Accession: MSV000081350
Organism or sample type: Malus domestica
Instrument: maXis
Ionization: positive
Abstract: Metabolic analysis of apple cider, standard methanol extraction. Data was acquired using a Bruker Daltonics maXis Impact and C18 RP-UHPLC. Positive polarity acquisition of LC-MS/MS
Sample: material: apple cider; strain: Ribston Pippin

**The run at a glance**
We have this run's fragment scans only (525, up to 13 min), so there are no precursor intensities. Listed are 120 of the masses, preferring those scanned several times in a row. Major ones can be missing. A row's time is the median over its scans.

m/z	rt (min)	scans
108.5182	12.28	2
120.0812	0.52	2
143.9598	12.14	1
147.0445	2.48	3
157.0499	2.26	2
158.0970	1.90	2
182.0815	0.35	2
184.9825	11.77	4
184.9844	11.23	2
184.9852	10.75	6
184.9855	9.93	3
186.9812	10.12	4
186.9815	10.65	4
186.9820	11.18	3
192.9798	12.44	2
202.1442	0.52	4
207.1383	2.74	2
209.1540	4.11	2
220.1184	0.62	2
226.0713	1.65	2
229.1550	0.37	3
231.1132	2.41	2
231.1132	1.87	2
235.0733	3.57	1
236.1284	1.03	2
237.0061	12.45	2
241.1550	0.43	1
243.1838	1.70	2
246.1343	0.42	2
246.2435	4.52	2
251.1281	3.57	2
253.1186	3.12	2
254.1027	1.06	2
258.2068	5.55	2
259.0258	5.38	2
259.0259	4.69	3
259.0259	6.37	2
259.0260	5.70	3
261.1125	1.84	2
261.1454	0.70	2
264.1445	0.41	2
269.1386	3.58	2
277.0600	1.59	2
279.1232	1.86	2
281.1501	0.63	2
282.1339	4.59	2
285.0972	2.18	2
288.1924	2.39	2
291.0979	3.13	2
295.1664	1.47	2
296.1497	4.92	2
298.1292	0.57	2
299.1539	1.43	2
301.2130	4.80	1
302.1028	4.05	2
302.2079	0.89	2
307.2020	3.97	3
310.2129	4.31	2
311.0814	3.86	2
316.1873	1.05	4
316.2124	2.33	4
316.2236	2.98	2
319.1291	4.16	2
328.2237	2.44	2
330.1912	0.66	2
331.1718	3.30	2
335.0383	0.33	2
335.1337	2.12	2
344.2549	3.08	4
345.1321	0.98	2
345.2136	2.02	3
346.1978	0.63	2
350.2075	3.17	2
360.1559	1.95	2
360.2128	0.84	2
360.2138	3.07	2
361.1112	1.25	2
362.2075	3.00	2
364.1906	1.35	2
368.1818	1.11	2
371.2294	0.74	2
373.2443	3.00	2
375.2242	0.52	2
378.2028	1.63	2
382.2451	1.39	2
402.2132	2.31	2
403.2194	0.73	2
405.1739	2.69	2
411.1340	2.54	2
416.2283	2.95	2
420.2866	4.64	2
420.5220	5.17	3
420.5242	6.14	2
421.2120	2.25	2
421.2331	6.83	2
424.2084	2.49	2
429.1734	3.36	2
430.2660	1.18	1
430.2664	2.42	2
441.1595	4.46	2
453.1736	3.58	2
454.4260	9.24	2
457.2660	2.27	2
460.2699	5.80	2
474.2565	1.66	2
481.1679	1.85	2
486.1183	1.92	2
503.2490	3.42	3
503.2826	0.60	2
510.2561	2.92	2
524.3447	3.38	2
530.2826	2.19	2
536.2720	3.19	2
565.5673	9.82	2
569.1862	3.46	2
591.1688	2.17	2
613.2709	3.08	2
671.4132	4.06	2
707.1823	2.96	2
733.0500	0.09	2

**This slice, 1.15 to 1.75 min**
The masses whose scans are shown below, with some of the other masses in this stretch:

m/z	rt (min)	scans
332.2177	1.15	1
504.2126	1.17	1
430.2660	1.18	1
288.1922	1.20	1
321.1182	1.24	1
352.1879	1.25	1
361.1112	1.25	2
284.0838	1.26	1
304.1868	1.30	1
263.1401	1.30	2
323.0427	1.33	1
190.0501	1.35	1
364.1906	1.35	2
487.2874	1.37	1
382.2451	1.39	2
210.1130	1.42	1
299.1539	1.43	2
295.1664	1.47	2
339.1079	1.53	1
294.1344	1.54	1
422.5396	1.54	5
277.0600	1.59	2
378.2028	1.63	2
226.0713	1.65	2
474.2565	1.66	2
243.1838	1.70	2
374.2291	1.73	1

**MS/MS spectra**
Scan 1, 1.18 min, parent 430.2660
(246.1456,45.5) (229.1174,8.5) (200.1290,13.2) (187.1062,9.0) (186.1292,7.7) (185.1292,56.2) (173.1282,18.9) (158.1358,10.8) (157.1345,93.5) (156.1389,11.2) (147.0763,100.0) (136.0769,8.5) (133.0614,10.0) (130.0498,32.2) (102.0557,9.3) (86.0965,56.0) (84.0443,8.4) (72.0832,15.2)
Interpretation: Assigned ions: 185.1292 C9H17N2O2+, 157.1345 C8H17N2O+, 147.0763 C5H11N2O3+. Ion C19H36N5O6+, likely [M+H]+ of C19H35N5O6; structure open. Confidence 0.96. Likely class: Polypeptides.
Ranked candidates for C19H35N5O6 [M+H]+: CCC(C)C(NC(=O)C(C)N)C(=O)NC(C(=O)NC(CCC(N)=O)C(=O)O)C(C)C (in silico) 0.06; CC(C)CC(NC(=O)C(C)N)C(=O)NC(C(=O)NC(CCC(N)=O)C(=O)O)C(C)C (in silico) 0.04; other 0.90

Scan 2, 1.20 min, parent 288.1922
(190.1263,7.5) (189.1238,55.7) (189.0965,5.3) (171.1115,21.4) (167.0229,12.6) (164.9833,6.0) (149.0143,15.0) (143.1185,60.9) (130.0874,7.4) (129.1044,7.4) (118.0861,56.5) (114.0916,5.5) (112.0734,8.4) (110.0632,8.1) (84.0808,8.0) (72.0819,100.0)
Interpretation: Ion C13H26N3O4+, likely [M+H]+ of C13H25N3O4; structure open. A better scan would help confirm this. Confidence 0.82.
Ranked candidates for C13H25N3O4 [M+H]+: Ala-Val-Val, CC(N)C(=O)NC(C(=O)NC(C(=O)O)C(C)C)C(C)C 0.29; Gly-Ile-Val, CCC(C)C(NC(=O)CN)C(=O)NC(C(=O)O)C(C)C 0.05; Val-Ala-Val, CC(NC(=O)C(N)C(C)C)C(=O)NC(C(=O)O)C(C)C 0.05; other 0.61

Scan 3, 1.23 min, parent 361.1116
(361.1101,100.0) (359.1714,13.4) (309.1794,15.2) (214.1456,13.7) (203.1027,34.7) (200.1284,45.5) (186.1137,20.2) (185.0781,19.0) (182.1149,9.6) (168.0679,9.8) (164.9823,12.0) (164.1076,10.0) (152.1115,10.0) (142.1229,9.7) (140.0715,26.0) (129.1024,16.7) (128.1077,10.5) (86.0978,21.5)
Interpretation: Low-mass fragments fit 142.1229 C8H16NO+, 140.0715 C7H10NO2+, 129.1024 C6H13N2O+, 128.1077 C7H14NO+.

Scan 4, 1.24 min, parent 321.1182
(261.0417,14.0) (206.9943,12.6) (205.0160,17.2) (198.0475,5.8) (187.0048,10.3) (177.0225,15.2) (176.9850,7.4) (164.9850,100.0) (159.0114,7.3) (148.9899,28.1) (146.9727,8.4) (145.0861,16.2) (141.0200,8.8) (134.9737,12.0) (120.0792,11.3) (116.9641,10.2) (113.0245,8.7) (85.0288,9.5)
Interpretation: Losses from the precursor: C6H8O6 to 145.0861. Low-mass fragments fit 145.0861 C7H13O3+, 85.0288 C4H5O2+.

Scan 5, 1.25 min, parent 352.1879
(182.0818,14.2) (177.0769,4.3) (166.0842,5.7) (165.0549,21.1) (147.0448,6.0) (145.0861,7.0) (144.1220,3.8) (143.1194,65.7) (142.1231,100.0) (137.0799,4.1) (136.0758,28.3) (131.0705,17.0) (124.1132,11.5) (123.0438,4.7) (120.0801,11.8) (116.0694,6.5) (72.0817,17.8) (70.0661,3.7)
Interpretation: Ion C17H26N3O5+, likely [M+H]+ of C17H25N3O5; structure open. Confidence 0.84. Likely class: Polypeptides. A better scan would help confirm this.
Ranked candidates for C17H25N3O5 [M+H]+: Ala-Val-Tyr, CC(N)C(=O)NC(C(=O)NC(Cc1ccc(O)cc1)C(=O)O)C(C)C 0.42; Val-Ala-Tyr, CC(NC(=O)C(N)C(C)C)C(=O)NC(Cc1ccc(O)cc1)C(=O)O 0.08; Gly-Leu-Tyr, CC(C)CC(NC(=O)CN)C(=O)NC(Cc1ccc(O)cc1)C(=O)O 0.07; other 0.43

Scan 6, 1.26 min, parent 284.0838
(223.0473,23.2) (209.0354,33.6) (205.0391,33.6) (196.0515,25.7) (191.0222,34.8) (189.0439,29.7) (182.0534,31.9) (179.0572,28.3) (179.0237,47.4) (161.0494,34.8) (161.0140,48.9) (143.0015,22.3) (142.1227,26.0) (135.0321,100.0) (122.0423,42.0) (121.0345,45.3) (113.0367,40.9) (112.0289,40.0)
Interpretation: Not annotated.

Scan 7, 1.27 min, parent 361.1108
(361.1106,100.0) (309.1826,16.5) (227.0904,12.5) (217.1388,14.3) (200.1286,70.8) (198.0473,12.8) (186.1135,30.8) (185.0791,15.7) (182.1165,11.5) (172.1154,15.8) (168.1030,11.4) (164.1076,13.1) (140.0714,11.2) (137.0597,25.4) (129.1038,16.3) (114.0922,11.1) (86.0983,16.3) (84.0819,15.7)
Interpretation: Losses from the precursor: C6H8O6 to 185.0791. Low-mass fragments fit 140.0714 C7H10NO2+, 114.0922 C6H12NO+.

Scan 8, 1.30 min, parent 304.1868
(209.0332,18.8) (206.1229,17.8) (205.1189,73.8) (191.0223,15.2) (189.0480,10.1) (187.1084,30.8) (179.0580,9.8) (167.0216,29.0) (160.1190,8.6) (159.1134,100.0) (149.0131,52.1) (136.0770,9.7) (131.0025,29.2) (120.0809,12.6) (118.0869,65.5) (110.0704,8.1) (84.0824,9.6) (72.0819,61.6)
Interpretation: Low-mass fragments fit 159.1134 C7H15N2O2+, 120.0809 C8H10N+, 118.0869 C5H12NO2+.

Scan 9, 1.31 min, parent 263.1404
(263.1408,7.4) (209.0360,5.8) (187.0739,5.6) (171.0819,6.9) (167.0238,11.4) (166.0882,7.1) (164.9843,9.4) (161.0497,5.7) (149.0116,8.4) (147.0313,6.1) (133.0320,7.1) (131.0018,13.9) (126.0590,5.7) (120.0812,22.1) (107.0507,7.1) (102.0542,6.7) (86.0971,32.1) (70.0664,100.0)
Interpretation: Ion C14H19N2O3+, likely [M+H]+ of C14H18N2O3; structure open. A better scan would help confirm this. Confidence 0.77.
Ranked candidates for C14H18N2O3 [M+H]+: Prolylyphenylalanine, O=C(O)C(Cc1ccccc1)NC(=O)C1CCCN1 0.17; other 0.83

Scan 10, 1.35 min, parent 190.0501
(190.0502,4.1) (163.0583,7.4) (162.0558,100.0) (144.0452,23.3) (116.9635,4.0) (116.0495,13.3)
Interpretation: Peaks explained: 162.0558 C9H8NO2+, 144.0452 C9H6NO+, 116.0495 C8H6N+. [M+H]+ of C10H7NO3, probably Kynurenic acid, O=C(O)c1cc(=O)c2ccccc2[nH]1. Confidence 0.80. Likely class: Quinolines and derivatives.
Ranked candidates for C10H7NO3 [M+H]+: Kynurenic acid, O=C(O)c1cc(=O)c2ccccc2[nH]1 0.80; 8-hydroxy-2-quinolinecarboxylic acid, O=C(O)c1ccc2cccc(O)c2n1 0.05; other 0.15

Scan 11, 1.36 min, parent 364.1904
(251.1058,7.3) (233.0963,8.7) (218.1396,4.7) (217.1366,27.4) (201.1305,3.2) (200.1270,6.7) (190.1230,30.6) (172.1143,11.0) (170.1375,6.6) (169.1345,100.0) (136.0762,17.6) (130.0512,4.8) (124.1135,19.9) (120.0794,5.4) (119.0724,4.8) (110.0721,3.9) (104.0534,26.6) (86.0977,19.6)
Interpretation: Peaks explained: 190.1230 C12H16NO+, 169.1345 C9H17N2O+, 104.0534 C4H10NS+. Ion C15H30N3O5S+, likely [M+H]+ of C15H29N3O5S; structure open. Confidence 0.98.
Ranked candidates for C15H29N3O5S [M+H]+: Leu-Met-Thr, CSCCC(NC(=O)C(N)CC(C)C)C(=O)NC(C(=O)O)C(C)O 0.06; Ile-Met-Thr, CCC(C)C(N)C(=O)NC(CCSC)C(=O)NC(C(=O)O)C(C)O 0.04; other 0.90

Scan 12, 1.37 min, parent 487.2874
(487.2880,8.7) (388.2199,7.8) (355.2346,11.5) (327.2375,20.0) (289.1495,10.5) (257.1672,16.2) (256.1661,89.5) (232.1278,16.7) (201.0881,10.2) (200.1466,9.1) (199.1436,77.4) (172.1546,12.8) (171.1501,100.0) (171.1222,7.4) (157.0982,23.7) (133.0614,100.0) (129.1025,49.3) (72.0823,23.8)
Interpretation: Assigned ions: 256.1661 C12H22N3O3+, 171.1501 C9H19N2O+, 133.0614 C4H9N2O3+. Ion C21H39N6O7+, likely [M+H]+ of C21H38N6O7; structure open. Confidence 0.98. Likely class: Polypeptides.
Ranked candidates for C21H38N6O7 [M+H]+: CC(C)C(N)C(=O)NC(C(=O)NCC(=O)NC(C(=O)NC(CC(N)=O)C(=O)O)C(C)C)C(C)C (in silico) 0.15; CC(C)C(N)C(=O)NCC(=O)NC(C(=O)NC(C(=O)NC(CC(N)=O)C(=O)O)C(C)C)C(C)C (in silico) 0.07; other 0.78

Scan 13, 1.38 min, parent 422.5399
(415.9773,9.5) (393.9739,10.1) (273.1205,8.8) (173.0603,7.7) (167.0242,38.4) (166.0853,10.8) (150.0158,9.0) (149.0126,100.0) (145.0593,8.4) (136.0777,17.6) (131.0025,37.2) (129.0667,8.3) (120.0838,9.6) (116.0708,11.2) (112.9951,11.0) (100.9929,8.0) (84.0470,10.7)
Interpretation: Low-mass fragments fit 129.0667 C5H9N2O2+, 116.0708 C5H10NO2+.

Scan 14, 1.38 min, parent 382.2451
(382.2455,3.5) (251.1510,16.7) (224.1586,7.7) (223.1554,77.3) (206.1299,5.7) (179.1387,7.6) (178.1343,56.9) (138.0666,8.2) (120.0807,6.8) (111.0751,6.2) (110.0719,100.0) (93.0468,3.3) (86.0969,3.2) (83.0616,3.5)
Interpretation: Assigned product ions: 251.1510 C12H19N4O2+, 223.1554 C11H19N4O+, 178.1343 C10H16N3+, 138.0666 C6H8N3O+, 120.0807 C8H10N+, 110.0719 C5H8N3+. Ion C18H32N5O4+, likely [M+H]+ of C18H31N5O4; structure open. Confidence 0.98. Likely class: Polypeptides.
Ranked candidates for C18H31N5O4 [M+H]+: CC(C)CC(NC(=O)C(CC(C)C)NC(=O)C(N)Cc1cnc[nH]1)C(=O)O 0.16; CCC(C)C(NC(=O)C(CC(C)C)NC(=O)C(N)Cc1cnc[nH]1)C(=O)O 0.08; CCC(C)C(NC(=O)C(NC(=O)C(N)Cc1cnc[nH]1)C(C)CC)C(=O)O 0.08; CCC(C)C(NC(=O)C(N)Cc1cnc[nH]1)C(=O)NC(CC(C)C)C(=O)O 0.06; other 0.62

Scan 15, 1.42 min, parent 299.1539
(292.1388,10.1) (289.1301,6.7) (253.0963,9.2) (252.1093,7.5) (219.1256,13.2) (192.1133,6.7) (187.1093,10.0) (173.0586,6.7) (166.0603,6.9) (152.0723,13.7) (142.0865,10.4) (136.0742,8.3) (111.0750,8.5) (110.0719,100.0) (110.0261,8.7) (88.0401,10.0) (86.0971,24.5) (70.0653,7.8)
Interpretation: Formula candidates: C13H23N4O2S+, score 0.09. Low-mass fragments fit 142.0865 C7H12NO2+, 110.0719 C5H8N3+, 88.0401 C3H6NO2+, 86.0971 C5H12N+, 70.0653 C4H8N+. Often a marker: 110.0719 (histidine immonium), 86.0971 (leucine or isoleucine immonium); isomers are possible.

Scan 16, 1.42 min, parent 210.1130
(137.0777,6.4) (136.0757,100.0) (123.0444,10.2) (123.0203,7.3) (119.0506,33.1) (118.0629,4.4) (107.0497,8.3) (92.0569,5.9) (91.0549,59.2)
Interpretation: Fragments: 136.0757 C8H10NO+, 123.0444 C7H7O2+, 107.0497 C7H7O+, 91.0549 C7H7+. Best structure, with high confidence: Tyrosine ethyl ester, CCOC(=O)C(N)Cc1ccc(O)cc1 (C11H15NO3, [M+H]+). Confidence 0.93. Likely class: Carboxylic acids and derivatives.
Ranked candidates for C11H15NO3 [M+H]+: Tyrosine ethyl ester, CCOC(=O)C(N)Cc1ccc(O)cc1 0.93; other 0.07

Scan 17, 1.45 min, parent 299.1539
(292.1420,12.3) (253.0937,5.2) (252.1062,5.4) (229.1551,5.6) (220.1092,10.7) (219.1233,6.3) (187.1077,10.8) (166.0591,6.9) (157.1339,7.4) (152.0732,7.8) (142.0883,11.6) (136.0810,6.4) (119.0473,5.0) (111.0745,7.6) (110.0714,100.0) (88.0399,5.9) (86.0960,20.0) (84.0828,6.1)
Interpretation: Low-mass fragments fit 157.1339 C8H17N2O+, 110.0714 C5H8N3+, 88.0399 C3H6NO2+. Often a marker: 110.0714 (histidine immonium); isomers are possible.

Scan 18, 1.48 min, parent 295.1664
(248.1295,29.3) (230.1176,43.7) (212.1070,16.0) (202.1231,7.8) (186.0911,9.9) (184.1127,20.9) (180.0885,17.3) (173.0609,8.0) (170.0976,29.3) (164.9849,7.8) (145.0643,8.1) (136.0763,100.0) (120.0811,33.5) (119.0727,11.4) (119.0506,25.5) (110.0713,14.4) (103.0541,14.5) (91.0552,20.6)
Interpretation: [M+H]+ of C15H22N2O4; a weak lead is H-Tyr-Leu-OH, CC(C)CC(NC(=O)C(N)Cc1ccc(O)cc1)C(=O)O or something close to it. Confidence 0.58. Likely class: Carboxylic acids and derivatives.

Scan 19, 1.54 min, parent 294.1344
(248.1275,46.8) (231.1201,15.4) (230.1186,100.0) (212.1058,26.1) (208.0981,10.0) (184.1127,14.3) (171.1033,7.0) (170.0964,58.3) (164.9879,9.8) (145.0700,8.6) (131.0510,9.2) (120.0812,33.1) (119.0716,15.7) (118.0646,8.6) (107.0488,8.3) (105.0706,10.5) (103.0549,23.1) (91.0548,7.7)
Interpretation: Fragments: 230.1186 C14H16NO2+, 170.0964 C12H12N+. Ion C15H20NO5+, likely [M+H]+ of C15H19NO5; structure open. Confidence 0.95. Likely class: Carboxylic acids and derivatives.
Ranked candidates for C15H19NO5 [M+H]+: CC(=O)C(CCC(=O)O)NC(Cc1ccccc1)C(=O)O (in silico) 0.17; other 0.83

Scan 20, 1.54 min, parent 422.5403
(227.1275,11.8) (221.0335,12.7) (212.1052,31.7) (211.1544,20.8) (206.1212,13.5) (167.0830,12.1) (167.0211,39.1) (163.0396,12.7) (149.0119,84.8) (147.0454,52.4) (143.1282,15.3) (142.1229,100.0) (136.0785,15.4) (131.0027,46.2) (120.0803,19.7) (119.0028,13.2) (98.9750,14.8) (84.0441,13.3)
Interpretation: Low-mass fragments fit 142.1229 C8H16NO+, 84.0441 C4H6NO+.

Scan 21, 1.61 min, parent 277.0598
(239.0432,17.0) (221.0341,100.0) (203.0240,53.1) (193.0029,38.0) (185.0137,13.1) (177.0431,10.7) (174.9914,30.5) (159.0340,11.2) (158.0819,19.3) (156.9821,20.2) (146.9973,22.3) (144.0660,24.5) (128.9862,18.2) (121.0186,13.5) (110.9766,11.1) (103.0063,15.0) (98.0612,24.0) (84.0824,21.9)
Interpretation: Reads as metal adduct ion. Confidence 0.82.

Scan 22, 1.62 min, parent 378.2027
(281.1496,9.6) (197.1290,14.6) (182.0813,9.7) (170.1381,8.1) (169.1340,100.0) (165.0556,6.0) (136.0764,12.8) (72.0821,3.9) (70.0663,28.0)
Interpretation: Assigned ions: 281.1496 C14H21N2O4+, 197.1290 C10H17N2O2+, 182.0813 C9H12NO3+, 169.1340 C9H17N2O+, 136.0764 C8H10NO+, 70.0663 C4H8N+. [M+H]+ of C19H27N3O5; a weak lead is Pro-Val-Tyr, CC(C)C(NC(=O)C1CCCN1)C(=O)NC(Cc1ccc(O)cc1)C(=O)O or something close to it. Confidence 0.68.

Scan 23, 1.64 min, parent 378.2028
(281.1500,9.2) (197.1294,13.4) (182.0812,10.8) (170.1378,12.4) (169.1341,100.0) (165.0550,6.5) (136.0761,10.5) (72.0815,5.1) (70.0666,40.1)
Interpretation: Assigned product ions: 197.1294 C10H17N2O2+, 182.0812 C9H12NO3+, 169.1341 C9H17N2O+, 136.0761 C8H10NO+. [M+H]+ of C19H27N3O5; a weak lead is Pro-Val-Tyr, CC(C)C(NC(=O)C1CCCN1)C(=O)NC(Cc1ccc(O)cc1)C(=O)O or something close to it. Confidence 0.68.

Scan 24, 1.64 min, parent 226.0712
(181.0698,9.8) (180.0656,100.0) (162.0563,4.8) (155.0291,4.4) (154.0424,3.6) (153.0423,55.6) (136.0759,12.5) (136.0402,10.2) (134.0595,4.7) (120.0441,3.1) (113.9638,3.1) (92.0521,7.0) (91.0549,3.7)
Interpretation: Assigned ions: 180.0656 C9H10NO3+, 162.0563 C9H8NO2+, 136.0759 C8H10NO+, 136.0402 C7H6NO2+, 134.0595 C8H8NO+. [M+H]+ of C10H11NO5; a weak lead is CC(Nc1cc(C(=O)O)ccc1O)C(=O)O or something close to it. Confidence 0.61. Likely class: Carboxylic acids and derivatives.
Ranked candidates for C10H11NO5 [M+H]+: CC(Nc1cc(C(=O)O)ccc1O)C(=O)O 0.15; other 0.85

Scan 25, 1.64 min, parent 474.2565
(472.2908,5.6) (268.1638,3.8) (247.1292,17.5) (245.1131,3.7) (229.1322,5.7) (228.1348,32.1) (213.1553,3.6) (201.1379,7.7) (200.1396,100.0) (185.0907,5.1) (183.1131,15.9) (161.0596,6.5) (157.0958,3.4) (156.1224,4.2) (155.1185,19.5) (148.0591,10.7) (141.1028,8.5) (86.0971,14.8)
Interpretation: Formula candidates: C20H36N5O8+, score 0.08. Low-mass fragments fit 155.1185 C8H15N2O+, 141.1028 C7H13N2O+, 86.0971 C5H12N+.

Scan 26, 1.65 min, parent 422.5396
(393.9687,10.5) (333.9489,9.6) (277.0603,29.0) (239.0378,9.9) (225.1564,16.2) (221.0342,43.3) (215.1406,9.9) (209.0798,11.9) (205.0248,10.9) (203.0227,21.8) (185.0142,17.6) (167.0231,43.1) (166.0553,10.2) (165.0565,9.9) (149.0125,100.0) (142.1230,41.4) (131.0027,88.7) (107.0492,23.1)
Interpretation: Low-mass fragments fit 142.1230 C8H16NO+, 107.0492 C7H7O+.

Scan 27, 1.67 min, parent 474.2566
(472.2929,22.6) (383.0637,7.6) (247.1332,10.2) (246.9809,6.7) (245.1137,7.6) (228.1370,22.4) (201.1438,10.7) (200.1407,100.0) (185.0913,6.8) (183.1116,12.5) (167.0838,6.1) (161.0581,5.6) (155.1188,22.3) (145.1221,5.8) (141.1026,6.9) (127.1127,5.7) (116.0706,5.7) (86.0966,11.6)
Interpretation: Low-mass fragments fit 155.1188 C8H15N2O+, 141.1026 C7H13N2O+, 127.1127 C8H15O+, 116.0706 C5H10NO2+, 86.0966 C5H12N+.

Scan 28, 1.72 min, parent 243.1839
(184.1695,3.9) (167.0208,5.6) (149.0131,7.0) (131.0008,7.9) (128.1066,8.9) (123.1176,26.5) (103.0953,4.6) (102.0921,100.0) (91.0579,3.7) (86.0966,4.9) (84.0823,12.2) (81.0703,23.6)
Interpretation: Low-mass fragments fit 123.1176 C9H15+, 102.0921 C5H12NO+, 81.0703 C6H9+.

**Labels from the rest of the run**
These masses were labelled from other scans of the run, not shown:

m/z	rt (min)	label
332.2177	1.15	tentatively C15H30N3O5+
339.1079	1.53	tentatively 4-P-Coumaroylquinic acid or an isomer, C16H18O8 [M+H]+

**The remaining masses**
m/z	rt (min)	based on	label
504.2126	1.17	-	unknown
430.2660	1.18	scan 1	probably C19H35N5O6 [M+H]+
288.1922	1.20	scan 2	probably C13H25N3O4 [M+H]+
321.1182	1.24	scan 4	unknown
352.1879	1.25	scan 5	probably C17H25N3O5 [M+H]+
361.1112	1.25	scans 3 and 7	unknown
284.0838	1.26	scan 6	unknown
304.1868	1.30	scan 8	unknown
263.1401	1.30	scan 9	probably C14H18N2O3 [M+H]+
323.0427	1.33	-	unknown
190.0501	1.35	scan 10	likely Kynurenic acid, C10H7NO3 [M+H]+
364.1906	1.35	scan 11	probably C15H29N3O5S [M+H]+
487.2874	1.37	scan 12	probably C21H38N6O7 [M+H]+
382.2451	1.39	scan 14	probably C18H31N5O4 [M+H]+
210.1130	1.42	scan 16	Tyrosine ethyl ester, C11H15NO3 [M+H]+
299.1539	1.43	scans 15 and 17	unknown
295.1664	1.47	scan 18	tentatively H-Tyr-Leu-OH or an isomer, C15H22N2O4 [M+H]+
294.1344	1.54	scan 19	probably C15H19NO5 [M+H]+
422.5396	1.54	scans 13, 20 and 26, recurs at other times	unknown (perhaps background, or a peak's tail)
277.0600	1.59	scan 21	probably a metal adduct ion
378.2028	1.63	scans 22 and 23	tentatively Pro-Val-Tyr or an isomer, C19H27N3O5 [M+H]+
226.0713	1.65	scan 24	tentatively CC(Nc1cc(C(=O)O)ccc1O)C(=O)O or an isomer, C10H11NO5 [M+H]+
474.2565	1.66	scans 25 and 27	unknown
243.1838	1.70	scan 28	unknown
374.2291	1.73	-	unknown